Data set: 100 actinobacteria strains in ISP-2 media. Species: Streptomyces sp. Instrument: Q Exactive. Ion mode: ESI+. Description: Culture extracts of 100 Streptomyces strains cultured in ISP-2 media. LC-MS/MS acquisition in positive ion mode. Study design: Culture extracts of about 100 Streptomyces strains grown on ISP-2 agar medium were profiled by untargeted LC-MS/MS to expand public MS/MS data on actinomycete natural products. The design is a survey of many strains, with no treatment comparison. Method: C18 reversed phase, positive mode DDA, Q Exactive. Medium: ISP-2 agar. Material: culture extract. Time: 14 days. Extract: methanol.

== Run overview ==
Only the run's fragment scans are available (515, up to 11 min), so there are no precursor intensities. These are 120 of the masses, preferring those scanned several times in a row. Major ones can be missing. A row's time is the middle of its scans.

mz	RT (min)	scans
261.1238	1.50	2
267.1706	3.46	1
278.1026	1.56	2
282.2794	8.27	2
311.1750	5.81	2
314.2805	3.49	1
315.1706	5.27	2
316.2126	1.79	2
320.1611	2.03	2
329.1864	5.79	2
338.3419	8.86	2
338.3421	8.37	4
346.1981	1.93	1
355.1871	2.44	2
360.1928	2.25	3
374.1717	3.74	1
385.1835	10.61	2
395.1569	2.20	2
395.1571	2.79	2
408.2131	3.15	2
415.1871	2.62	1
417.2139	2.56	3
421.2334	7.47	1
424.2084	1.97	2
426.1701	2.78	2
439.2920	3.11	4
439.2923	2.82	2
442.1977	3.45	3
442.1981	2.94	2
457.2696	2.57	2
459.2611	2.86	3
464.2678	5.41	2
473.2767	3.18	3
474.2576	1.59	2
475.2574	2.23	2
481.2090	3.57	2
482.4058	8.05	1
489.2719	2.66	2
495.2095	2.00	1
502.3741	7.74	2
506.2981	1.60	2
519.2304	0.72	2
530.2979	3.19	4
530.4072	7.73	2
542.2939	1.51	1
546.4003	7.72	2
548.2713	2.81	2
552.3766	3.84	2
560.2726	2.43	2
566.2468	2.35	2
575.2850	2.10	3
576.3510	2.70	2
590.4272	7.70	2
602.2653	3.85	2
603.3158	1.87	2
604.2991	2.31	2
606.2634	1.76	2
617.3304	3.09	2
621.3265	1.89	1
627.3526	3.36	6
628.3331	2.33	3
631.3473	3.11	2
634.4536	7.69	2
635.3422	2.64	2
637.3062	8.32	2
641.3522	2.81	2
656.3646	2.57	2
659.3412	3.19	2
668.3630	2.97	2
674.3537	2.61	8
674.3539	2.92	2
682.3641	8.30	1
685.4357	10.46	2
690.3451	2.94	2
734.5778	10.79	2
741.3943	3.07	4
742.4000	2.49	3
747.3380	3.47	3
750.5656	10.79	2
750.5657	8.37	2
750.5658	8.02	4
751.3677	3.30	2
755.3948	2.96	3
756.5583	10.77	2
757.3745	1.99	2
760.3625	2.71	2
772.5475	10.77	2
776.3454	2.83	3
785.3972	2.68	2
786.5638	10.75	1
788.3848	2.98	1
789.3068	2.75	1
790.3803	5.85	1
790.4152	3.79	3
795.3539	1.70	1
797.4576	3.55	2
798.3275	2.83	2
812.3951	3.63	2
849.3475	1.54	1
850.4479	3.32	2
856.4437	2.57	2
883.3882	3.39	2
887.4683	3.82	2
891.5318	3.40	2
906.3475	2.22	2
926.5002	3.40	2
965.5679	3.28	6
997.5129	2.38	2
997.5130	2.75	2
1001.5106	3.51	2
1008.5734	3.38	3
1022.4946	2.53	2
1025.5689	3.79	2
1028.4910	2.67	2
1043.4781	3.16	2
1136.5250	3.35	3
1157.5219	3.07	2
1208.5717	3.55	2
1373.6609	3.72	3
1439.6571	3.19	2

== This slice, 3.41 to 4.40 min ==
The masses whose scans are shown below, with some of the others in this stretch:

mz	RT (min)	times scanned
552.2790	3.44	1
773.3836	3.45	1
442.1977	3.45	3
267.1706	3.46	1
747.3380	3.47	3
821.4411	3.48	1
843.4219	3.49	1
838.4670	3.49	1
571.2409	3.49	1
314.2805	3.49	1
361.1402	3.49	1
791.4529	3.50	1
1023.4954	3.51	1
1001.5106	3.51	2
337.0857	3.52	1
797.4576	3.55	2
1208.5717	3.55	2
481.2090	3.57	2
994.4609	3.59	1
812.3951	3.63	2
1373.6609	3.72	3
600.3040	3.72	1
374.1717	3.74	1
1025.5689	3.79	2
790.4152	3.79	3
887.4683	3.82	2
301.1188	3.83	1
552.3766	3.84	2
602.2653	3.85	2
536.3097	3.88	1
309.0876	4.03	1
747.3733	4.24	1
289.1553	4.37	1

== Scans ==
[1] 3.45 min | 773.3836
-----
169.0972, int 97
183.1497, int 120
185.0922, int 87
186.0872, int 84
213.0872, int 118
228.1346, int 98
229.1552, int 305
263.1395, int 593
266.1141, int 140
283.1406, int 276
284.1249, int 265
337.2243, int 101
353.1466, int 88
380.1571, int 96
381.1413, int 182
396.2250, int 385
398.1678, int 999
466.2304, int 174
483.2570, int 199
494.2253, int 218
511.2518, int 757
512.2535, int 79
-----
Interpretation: Fragments: 263.1395 C14H19N2O3+, 229.1552 C11H21N2O3+. Ion C36H53N8O11+, likely [M+H]+ of C36H52N8O11; structure open.

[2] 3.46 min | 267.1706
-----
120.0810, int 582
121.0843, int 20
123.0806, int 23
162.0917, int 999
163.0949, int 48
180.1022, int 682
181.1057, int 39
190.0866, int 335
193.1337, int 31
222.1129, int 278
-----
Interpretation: Assigned ions: 222.1129 C12H16NO3+, 190.0866 C11H12NO2+, 180.1022 C10H14NO2+, 162.0917 C10H12NO+. The ion is C14H23N2O3+. Likely class: Carboxylic acids and derivatives.

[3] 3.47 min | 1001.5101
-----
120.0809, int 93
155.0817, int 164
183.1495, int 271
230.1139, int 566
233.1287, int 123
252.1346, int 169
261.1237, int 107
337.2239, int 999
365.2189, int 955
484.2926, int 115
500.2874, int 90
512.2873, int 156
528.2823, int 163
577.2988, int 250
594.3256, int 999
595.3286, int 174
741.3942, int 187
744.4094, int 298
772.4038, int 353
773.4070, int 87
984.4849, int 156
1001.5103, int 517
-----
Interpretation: Mass differences fit NH3 to 984.4849. Peaks explained: 252.1346 C12H18N3O3+, 183.1495 C10H19N2O+. [M+H]+ of C50H68N10O12; a weak lead is CCC(C)C(NC(=O)C1CCCN1C(=O)CNC(=O)C1CCCN1C(=O)C(Cc1ccccc1)NC(=O)C1CCCN1C(=O)C(N)Cc1ccc(O)cc1)C(=O)N1CCCC1C(=O)NC(CC(N)=O)C(=O)O or something close to it.
Candidates for C50H68N10O12 [M+H]+, with the chance of each: CCC(C)C(NC(=O)C1CCCN1C(=O)CNC(=O)C1CCCN1C(=O)C(Cc1ccccc1)NC(=O)C1CCCN1C(=O)C(N)Cc1ccc(O)cc1)C(=O)N1CCCC1C(=O)NC(CC(N)=O)C(=O)O, p=0.38; none of these, p=0.62

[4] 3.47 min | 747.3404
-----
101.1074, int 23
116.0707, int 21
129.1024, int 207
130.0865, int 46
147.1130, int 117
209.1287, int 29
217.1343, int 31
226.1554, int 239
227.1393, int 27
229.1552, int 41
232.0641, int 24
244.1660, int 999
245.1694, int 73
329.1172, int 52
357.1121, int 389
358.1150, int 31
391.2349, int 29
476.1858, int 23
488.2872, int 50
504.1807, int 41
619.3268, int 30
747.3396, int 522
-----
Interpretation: Fragments with one fitting formula: 147.1130 C6H15N2O2+. Formula: undetermined. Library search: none.

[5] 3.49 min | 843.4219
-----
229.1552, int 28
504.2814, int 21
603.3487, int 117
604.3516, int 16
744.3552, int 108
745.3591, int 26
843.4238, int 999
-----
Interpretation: Ion C38H60N8NaO12+, likely [M+Na]+ of C38H60N8O12; structure open. Another ion of the same compound would help confirm this.

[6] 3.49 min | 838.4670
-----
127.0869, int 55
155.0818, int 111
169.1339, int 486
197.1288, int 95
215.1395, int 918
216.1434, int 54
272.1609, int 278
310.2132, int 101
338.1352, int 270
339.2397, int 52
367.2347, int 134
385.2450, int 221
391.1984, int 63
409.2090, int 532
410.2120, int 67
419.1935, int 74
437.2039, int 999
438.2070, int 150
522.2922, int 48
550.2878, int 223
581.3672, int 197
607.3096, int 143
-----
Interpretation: Appears at about the same time as scan 5, and the two masses fit one molecule, C38H60N8O12, as [M+Na]+ there and [M+NH4]+ here. That would make the ion C38H64N9O12+.

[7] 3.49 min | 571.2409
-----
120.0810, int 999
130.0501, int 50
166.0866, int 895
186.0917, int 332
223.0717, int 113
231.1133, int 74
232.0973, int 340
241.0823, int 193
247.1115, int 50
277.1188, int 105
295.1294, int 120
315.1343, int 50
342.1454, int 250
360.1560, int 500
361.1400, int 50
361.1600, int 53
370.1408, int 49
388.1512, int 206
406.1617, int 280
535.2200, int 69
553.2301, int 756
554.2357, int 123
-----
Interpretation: Assigned ions: 553.2301 C28H33N4O8+, 360.1560 C18H22N3O5+, 166.0866 C9H12NO2+. Ion C28H35N4O9+, likely [M+H]+ of C28H34N4O9; structure open. Likely class: Carboxylic acids and derivatives.

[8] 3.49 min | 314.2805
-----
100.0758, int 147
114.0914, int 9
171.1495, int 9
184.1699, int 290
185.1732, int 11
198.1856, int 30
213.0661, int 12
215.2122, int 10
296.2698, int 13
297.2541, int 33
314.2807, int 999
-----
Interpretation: Assigned product ions: 297.2541 C17H33N2O2+, 184.1699 C11H22NO+, 100.0758 C5H10NO+. Ion C17H36N3O2+, likely [M+H]+ of C17H35N3O2; structure open.

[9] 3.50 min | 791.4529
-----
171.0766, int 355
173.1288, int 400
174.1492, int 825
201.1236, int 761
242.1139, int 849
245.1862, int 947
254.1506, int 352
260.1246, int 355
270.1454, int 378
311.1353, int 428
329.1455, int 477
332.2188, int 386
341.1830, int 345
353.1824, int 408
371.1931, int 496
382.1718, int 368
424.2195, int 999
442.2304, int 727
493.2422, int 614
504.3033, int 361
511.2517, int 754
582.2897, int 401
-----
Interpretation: Fragments with one fitting formula: 174.1492 C9H20NO2+, 171.0766 C7H11N2O3+. Formula: undetermined. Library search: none.

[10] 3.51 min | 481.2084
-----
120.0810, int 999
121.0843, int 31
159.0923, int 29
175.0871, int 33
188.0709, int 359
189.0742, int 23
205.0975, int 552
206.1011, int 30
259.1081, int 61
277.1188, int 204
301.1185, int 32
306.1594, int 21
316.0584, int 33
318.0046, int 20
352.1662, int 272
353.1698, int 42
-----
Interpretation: Assigned product ions: 352.1662 C20H22N3O3+, 205.0975 C11H13N2O2+, 188.0709 C11H10NO2+. Ion C25H29N4O6+, likely [M+H]+ of C25H28N4O6; structure open. Likely class: Carboxylic acids and derivatives.
Candidates for C25H28N4O6 [M+H]+, with the chance of each: NC(CCC(=O)NC(Cc1ccccc1)C(=O)NC(Cc1c[nH]c2ccccc12)C(=O)O)C(=O)O (in silico), p=0.15; NC(Cc1ccccc1)C(=O)NC(CCC(=O)O)C(=O)NC(Cc1c[nH]c2ccccc12)C(=O)O, p=0.04; none of these, p=0.81

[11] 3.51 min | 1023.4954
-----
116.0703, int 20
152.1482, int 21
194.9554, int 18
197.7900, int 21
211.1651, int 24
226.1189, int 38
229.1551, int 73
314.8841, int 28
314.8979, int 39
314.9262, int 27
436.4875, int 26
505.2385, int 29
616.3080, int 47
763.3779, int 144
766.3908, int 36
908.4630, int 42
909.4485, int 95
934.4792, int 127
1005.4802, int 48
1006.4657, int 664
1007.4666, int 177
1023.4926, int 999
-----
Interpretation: Elutes with scan 3, and together they fit one molecule, C50H68N10O12, as [M+H]+ there and [M+Na]+ here. The ion is then C50H68N10NaO12+.

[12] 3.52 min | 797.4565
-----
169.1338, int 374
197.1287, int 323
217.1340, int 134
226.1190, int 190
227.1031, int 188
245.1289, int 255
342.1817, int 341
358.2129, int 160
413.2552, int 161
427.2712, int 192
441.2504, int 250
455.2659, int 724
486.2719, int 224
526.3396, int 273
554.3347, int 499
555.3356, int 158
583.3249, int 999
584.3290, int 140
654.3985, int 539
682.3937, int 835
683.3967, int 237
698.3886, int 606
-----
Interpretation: Assigned ions: 698.3886 C35H52N7O8+, 342.1817 C19H24N3O3+, 245.1289 C14H17N2O2+, 226.1190 C10H16N3O3+, 197.1287 C10H17N2O2+, 169.1338 C9H17N2O+. Ion C40H61N8O9+, likely [M+H]+ of C40H60N8O9; structure open.
Candidates for C40H60N8O9 [M+H]+, with the chance of each: CC(C)CC(NC(=O)C(Cc1ccccc1)NC(=O)C1CCCN1C(=O)C1CCCN1C(=O)C(N)C(C)C)C(=O)NC(CCC(N)=O)C(=O)N1CCCC1C(=O)O, p=0.12; none of these, p=0.88

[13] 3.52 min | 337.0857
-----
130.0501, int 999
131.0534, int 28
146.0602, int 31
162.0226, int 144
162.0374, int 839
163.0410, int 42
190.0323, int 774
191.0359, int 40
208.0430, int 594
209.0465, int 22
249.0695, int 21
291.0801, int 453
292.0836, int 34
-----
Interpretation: Assigned ions: 208.0430 C10H10NO2S+, 190.0323 C10H8NOS+, 162.0374 C9H8NS+, 130.0501 C5H8NO3+. Ion C15H17N2O5S+, likely [M+H]+ of C15H16N2O5S; structure open. Likely class: Carboxylic acids and derivatives.

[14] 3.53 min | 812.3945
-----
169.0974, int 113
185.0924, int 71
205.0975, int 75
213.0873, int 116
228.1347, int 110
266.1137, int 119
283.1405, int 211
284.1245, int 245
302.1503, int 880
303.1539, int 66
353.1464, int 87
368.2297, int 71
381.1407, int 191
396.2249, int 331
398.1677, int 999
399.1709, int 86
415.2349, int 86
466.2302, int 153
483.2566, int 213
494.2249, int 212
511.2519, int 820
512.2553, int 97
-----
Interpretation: Assigned product ions: 302.1503 C16H20N3O3+, 228.1347 C10H18N3O3+, 169.0974 C8H13N2O2+. Ion C38H54N9O11+, likely [M+H]+ of C38H53N9O11; structure open.

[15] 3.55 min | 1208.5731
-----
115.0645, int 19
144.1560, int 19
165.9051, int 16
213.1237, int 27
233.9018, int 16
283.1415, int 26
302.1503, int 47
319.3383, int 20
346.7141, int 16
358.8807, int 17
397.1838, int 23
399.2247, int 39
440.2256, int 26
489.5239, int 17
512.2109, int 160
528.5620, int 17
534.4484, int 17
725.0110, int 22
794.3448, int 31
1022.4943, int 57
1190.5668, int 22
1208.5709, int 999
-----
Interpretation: Mass differences fit H2O to 1190.5668. Best ion formula, uncertain: C54H86N11O16S2+. Another ion of the same compound would help confirm this.

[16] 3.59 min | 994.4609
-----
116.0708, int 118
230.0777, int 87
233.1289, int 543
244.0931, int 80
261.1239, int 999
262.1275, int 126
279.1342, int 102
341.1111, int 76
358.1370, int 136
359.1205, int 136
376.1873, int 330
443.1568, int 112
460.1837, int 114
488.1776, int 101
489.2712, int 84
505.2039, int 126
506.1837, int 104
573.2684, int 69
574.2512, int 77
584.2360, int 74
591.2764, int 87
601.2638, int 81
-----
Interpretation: Fragments with one fitting formula: 116.0708 C5H10NO2+. Formula: undetermined. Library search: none.

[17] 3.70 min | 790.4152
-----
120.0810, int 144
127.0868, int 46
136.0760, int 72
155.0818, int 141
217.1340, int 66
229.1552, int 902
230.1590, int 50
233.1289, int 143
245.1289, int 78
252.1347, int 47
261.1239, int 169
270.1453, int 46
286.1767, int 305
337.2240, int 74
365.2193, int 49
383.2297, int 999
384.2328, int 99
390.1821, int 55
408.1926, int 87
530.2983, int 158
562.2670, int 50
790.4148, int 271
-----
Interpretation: Assigned product ions: 530.2983 C27H40N5O6+, 261.1239 C14H17N2O3+, 245.1289 C14H17N2O2+, 233.1289 C13H17N2O2+, 229.1552 C11H21N2O3+, 155.0818 C7H11N2O2+. [M+H]+ of C41H55N7O9; probably CCC(C)C(NC(=O)C1CCCN1C(=O)CNC(=O)C1CCCN1C(=O)C(Cc1ccccc1)NC(=O)C1CCCN1C(=O)C(N)Cc1ccc(O)cc1)C(=O)O or a near isomer.

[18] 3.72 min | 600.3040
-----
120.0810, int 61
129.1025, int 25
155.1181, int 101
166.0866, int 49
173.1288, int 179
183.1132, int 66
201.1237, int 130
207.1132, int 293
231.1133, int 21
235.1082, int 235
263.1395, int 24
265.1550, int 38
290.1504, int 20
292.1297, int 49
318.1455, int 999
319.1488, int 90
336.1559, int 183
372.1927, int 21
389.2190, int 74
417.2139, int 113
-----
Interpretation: Fragment formulas: 318.1455 C16H20N3O4+, 235.1082 C12H15N2O3+, 207.1132 C11H15N2O2+. Ion C30H42N5O8+, likely [M+H]+ of C30H41N5O8; structure open.

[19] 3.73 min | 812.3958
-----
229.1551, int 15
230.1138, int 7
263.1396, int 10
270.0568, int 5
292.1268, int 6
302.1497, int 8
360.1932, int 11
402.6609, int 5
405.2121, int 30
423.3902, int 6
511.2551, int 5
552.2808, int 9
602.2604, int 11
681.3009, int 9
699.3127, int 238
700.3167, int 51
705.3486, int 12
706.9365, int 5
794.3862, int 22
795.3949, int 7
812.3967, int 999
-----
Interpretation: [M+Na]+ of C41H55N7O9; a weak lead is CCC(C)C(NC(=O)C1CCCN1C(=O)CNC(=O)C1CCCN1C(=O)C(Cc1ccccc1)NC(=O)C1CCCN1C(=O)C(N)Cc1ccc(O)cc1)C(=O)O or something close to it.

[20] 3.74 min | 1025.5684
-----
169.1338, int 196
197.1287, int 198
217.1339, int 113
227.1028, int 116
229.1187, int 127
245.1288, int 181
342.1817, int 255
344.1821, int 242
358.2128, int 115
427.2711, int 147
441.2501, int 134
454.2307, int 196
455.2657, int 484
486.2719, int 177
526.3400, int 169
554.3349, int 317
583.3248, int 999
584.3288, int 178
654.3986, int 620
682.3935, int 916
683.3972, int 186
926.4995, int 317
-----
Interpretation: Peaks explained: 926.4995 C45H68N9O12+, 342.1817 C19H24N3O3+, 197.1287 C10H17N2O2+, 169.1338 C9H17N2O+. Best ion formula, uncertain: C50H77N10O13+.

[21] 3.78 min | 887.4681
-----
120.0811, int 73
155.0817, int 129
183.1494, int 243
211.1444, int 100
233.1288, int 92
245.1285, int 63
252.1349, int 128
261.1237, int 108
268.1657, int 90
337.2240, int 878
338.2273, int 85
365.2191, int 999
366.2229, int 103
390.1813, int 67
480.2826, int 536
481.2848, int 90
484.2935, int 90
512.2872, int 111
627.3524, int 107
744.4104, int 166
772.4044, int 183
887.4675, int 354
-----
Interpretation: Fragments: 252.1349 C12H18N3O3+, 183.1494 C10H19N2O+, 155.0817 C7H11N2O2+. Ion C46H63N8O10+, likely [M+H]+ of C46H62N8O10; structure open.

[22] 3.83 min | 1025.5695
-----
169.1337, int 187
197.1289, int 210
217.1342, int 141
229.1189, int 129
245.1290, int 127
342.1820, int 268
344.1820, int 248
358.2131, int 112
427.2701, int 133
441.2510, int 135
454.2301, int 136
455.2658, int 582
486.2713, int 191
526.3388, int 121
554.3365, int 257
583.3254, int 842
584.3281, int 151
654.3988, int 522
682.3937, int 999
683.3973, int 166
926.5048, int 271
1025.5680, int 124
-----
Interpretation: Fragment formulas: 342.1820 C19H24N3O3+, 197.1289 C10H17N2O2+, 169.1337 C9H17N2O+. Best ion formula, uncertain: C50H77N10O13+.

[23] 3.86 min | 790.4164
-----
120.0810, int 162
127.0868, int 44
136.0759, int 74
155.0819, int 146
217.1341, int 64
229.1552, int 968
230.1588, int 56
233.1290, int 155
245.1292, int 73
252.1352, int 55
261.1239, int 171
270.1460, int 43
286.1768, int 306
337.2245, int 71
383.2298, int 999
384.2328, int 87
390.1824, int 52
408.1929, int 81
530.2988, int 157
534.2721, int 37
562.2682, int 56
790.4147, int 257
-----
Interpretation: [M+H]+ of C41H55N7O9; probably CCC(C)C(NC(=O)C1CCCN1C(=O)CNC(=O)C1CCCN1C(=O)C(Cc1ccccc1)NC(=O)C1CCCN1C(=O)C(N)Cc1ccc(O)cc1)C(=O)O or a near isomer.

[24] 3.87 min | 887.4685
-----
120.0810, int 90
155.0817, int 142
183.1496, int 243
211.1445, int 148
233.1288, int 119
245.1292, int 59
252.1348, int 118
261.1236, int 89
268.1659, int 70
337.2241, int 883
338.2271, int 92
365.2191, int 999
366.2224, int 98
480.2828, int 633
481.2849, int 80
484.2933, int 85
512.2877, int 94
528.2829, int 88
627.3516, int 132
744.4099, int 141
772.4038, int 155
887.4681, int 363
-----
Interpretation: Fragment formulas: 337.2241 C17H29N4O3+, 211.1445 C11H19N2O2+, 183.1496 C10H19N2O+, 155.0817 C7H11N2O2+. Ion C46H63N8O10+, likely [M+H]+ of C46H62N8O10; structure open.

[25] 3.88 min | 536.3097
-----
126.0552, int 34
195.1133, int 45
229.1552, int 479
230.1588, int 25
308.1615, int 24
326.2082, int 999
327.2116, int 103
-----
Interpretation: Fragments: 326.2082 C16H28N3O4+, 229.1552 C11H21N2O3+, 195.1133 C10H15N2O2+. Ion C26H42N5O7+, likely [M+H]+ of C26H41N5O7; structure open. Likely class: Polypeptides.
Candidates for C26H41N5O7 [M+H]+, with the chance of each: CCC(C)C(NC(=O)C1CCCN1C(=O)C1CCCN1C(=O)C(NC(=O)C1CCC(=O)N1)C(C)C)C(=O)O (in silico), p=0.10; CC(C)CC(NC(=O)C1CCCN1C(=O)C1CCCN1C(=O)C(NC(=O)C1CCC(=O)N1)C(C)C)C(=O)O (in silico), p=0.06; none of these, p=0.84

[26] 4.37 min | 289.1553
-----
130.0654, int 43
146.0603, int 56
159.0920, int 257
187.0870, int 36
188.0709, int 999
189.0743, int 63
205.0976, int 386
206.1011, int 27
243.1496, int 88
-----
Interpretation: Fragment formulas: 205.0976 C11H13N2O2+, 188.0709 C11H10NO2+. Putatively Trp-C5:0 (C16H20N2O3, [M+H]+): CCCCC(=O)NC(Cc1c[nH]c2ccccc12)C(=O)O

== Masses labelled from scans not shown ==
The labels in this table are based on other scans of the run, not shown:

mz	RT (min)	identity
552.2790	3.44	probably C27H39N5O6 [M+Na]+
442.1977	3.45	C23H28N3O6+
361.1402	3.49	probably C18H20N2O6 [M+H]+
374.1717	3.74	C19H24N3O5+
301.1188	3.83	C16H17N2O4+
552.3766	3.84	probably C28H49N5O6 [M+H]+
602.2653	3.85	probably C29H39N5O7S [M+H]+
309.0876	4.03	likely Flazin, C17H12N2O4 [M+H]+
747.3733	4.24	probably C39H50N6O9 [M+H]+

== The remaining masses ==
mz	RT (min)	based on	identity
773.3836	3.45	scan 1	probably C36H52N8O11 [M+H]+
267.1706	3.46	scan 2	C14H23N2O3+
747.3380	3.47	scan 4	unassigned
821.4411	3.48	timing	probably [M+H]+ of the molecule that gives 843.4219 (C38H60N8O12)
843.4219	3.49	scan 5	probably C38H60N8O12 [M+Na]+
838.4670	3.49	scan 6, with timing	probably [M+NH4]+ of the molecule that gives 843.4219 (C38H60N8O12)
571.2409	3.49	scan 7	probably C28H34N4O9 [M+H]+
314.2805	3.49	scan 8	probably C17H35N3O2 [M+H]+
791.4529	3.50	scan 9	unassigned
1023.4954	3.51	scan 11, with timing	probably [M+Na]+ of the molecule that gives 1001.5106 (C50H68N10O12)
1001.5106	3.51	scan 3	tentatively CCC(C)C(NC(=O)C1CCCN1C(=O)CNC(=O)C1CCCN1C(=O)C(Cc1ccccc1)NC(=O)C1CCCN1C(=O)C(N)Cc1ccc(O)cc1)C(=O)N1CCCC1C(=O)NC(CC(N)=O)C(=O)O or an isomer, C50H68N10O12 [M+H]+
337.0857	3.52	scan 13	probably C15H16N2O5S [M+H]+
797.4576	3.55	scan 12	probably C40H60N8O9 [M+H]+
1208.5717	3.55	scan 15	tentatively C54H86N11O16S2+
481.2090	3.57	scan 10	probably C25H28N4O6 [M+H]+
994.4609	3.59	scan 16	unassigned
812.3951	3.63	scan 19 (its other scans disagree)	tentatively CCC(C)C(NC(=O)C1CCCN1C(=O)CNC(=O)C1CCCN1C(=O)C(Cc1ccccc1)NC(=O)C1CCCN1C(=O)C(N)Cc1ccc(O)cc1)C(=O)O or an isomer, C41H55N7O9 [M+Na]+
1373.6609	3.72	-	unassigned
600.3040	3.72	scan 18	probably C30H41N5O8 [M+H]+
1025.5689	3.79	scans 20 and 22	tentatively C50H77N10O13+
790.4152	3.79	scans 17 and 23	likely CCC(C)C(NC(=O)C1CCCN1C(=O)CNC(=O)C1CCCN1C(=O)C(Cc1ccccc1)NC(=O)C1CCCN1C(=O)C(N)Cc1ccc(O)cc1)C(=O)O or an isomer, C41H55N7O9 [M+H]+
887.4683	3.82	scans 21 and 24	probably C46H62N8O10 [M+H]+
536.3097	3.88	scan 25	probably C26H41N5O7 [M+H]+
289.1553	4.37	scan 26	putatively Trp-C5:0, C16H20N2O3 [M+H]+

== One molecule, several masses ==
- At 3.49 min, 3 masses probably come from one molecule, C38H60N8O12: 843.4219 [M+Na]+, 821.4411 [M+H]+ and 838.4670 [M+NH4]+.
- At 3.51 min, 2 masses probably come from one molecule, tentatively CCC(C)C(NC(=O)C1CCCN1C(=O)CNC(=O)C1CCCN1C(=O)C(Cc1ccccc1)NC(=O)C1CCCN1C(=O)C(N)Cc1ccc(O)cc1)C(=O)N1CCCC1C(=O)NC(CC(N)=O)C(=O)O or an isomer (C50H68N10O12): 1001.5106 [M+H]+ and 1023.4954 [M+Na]+.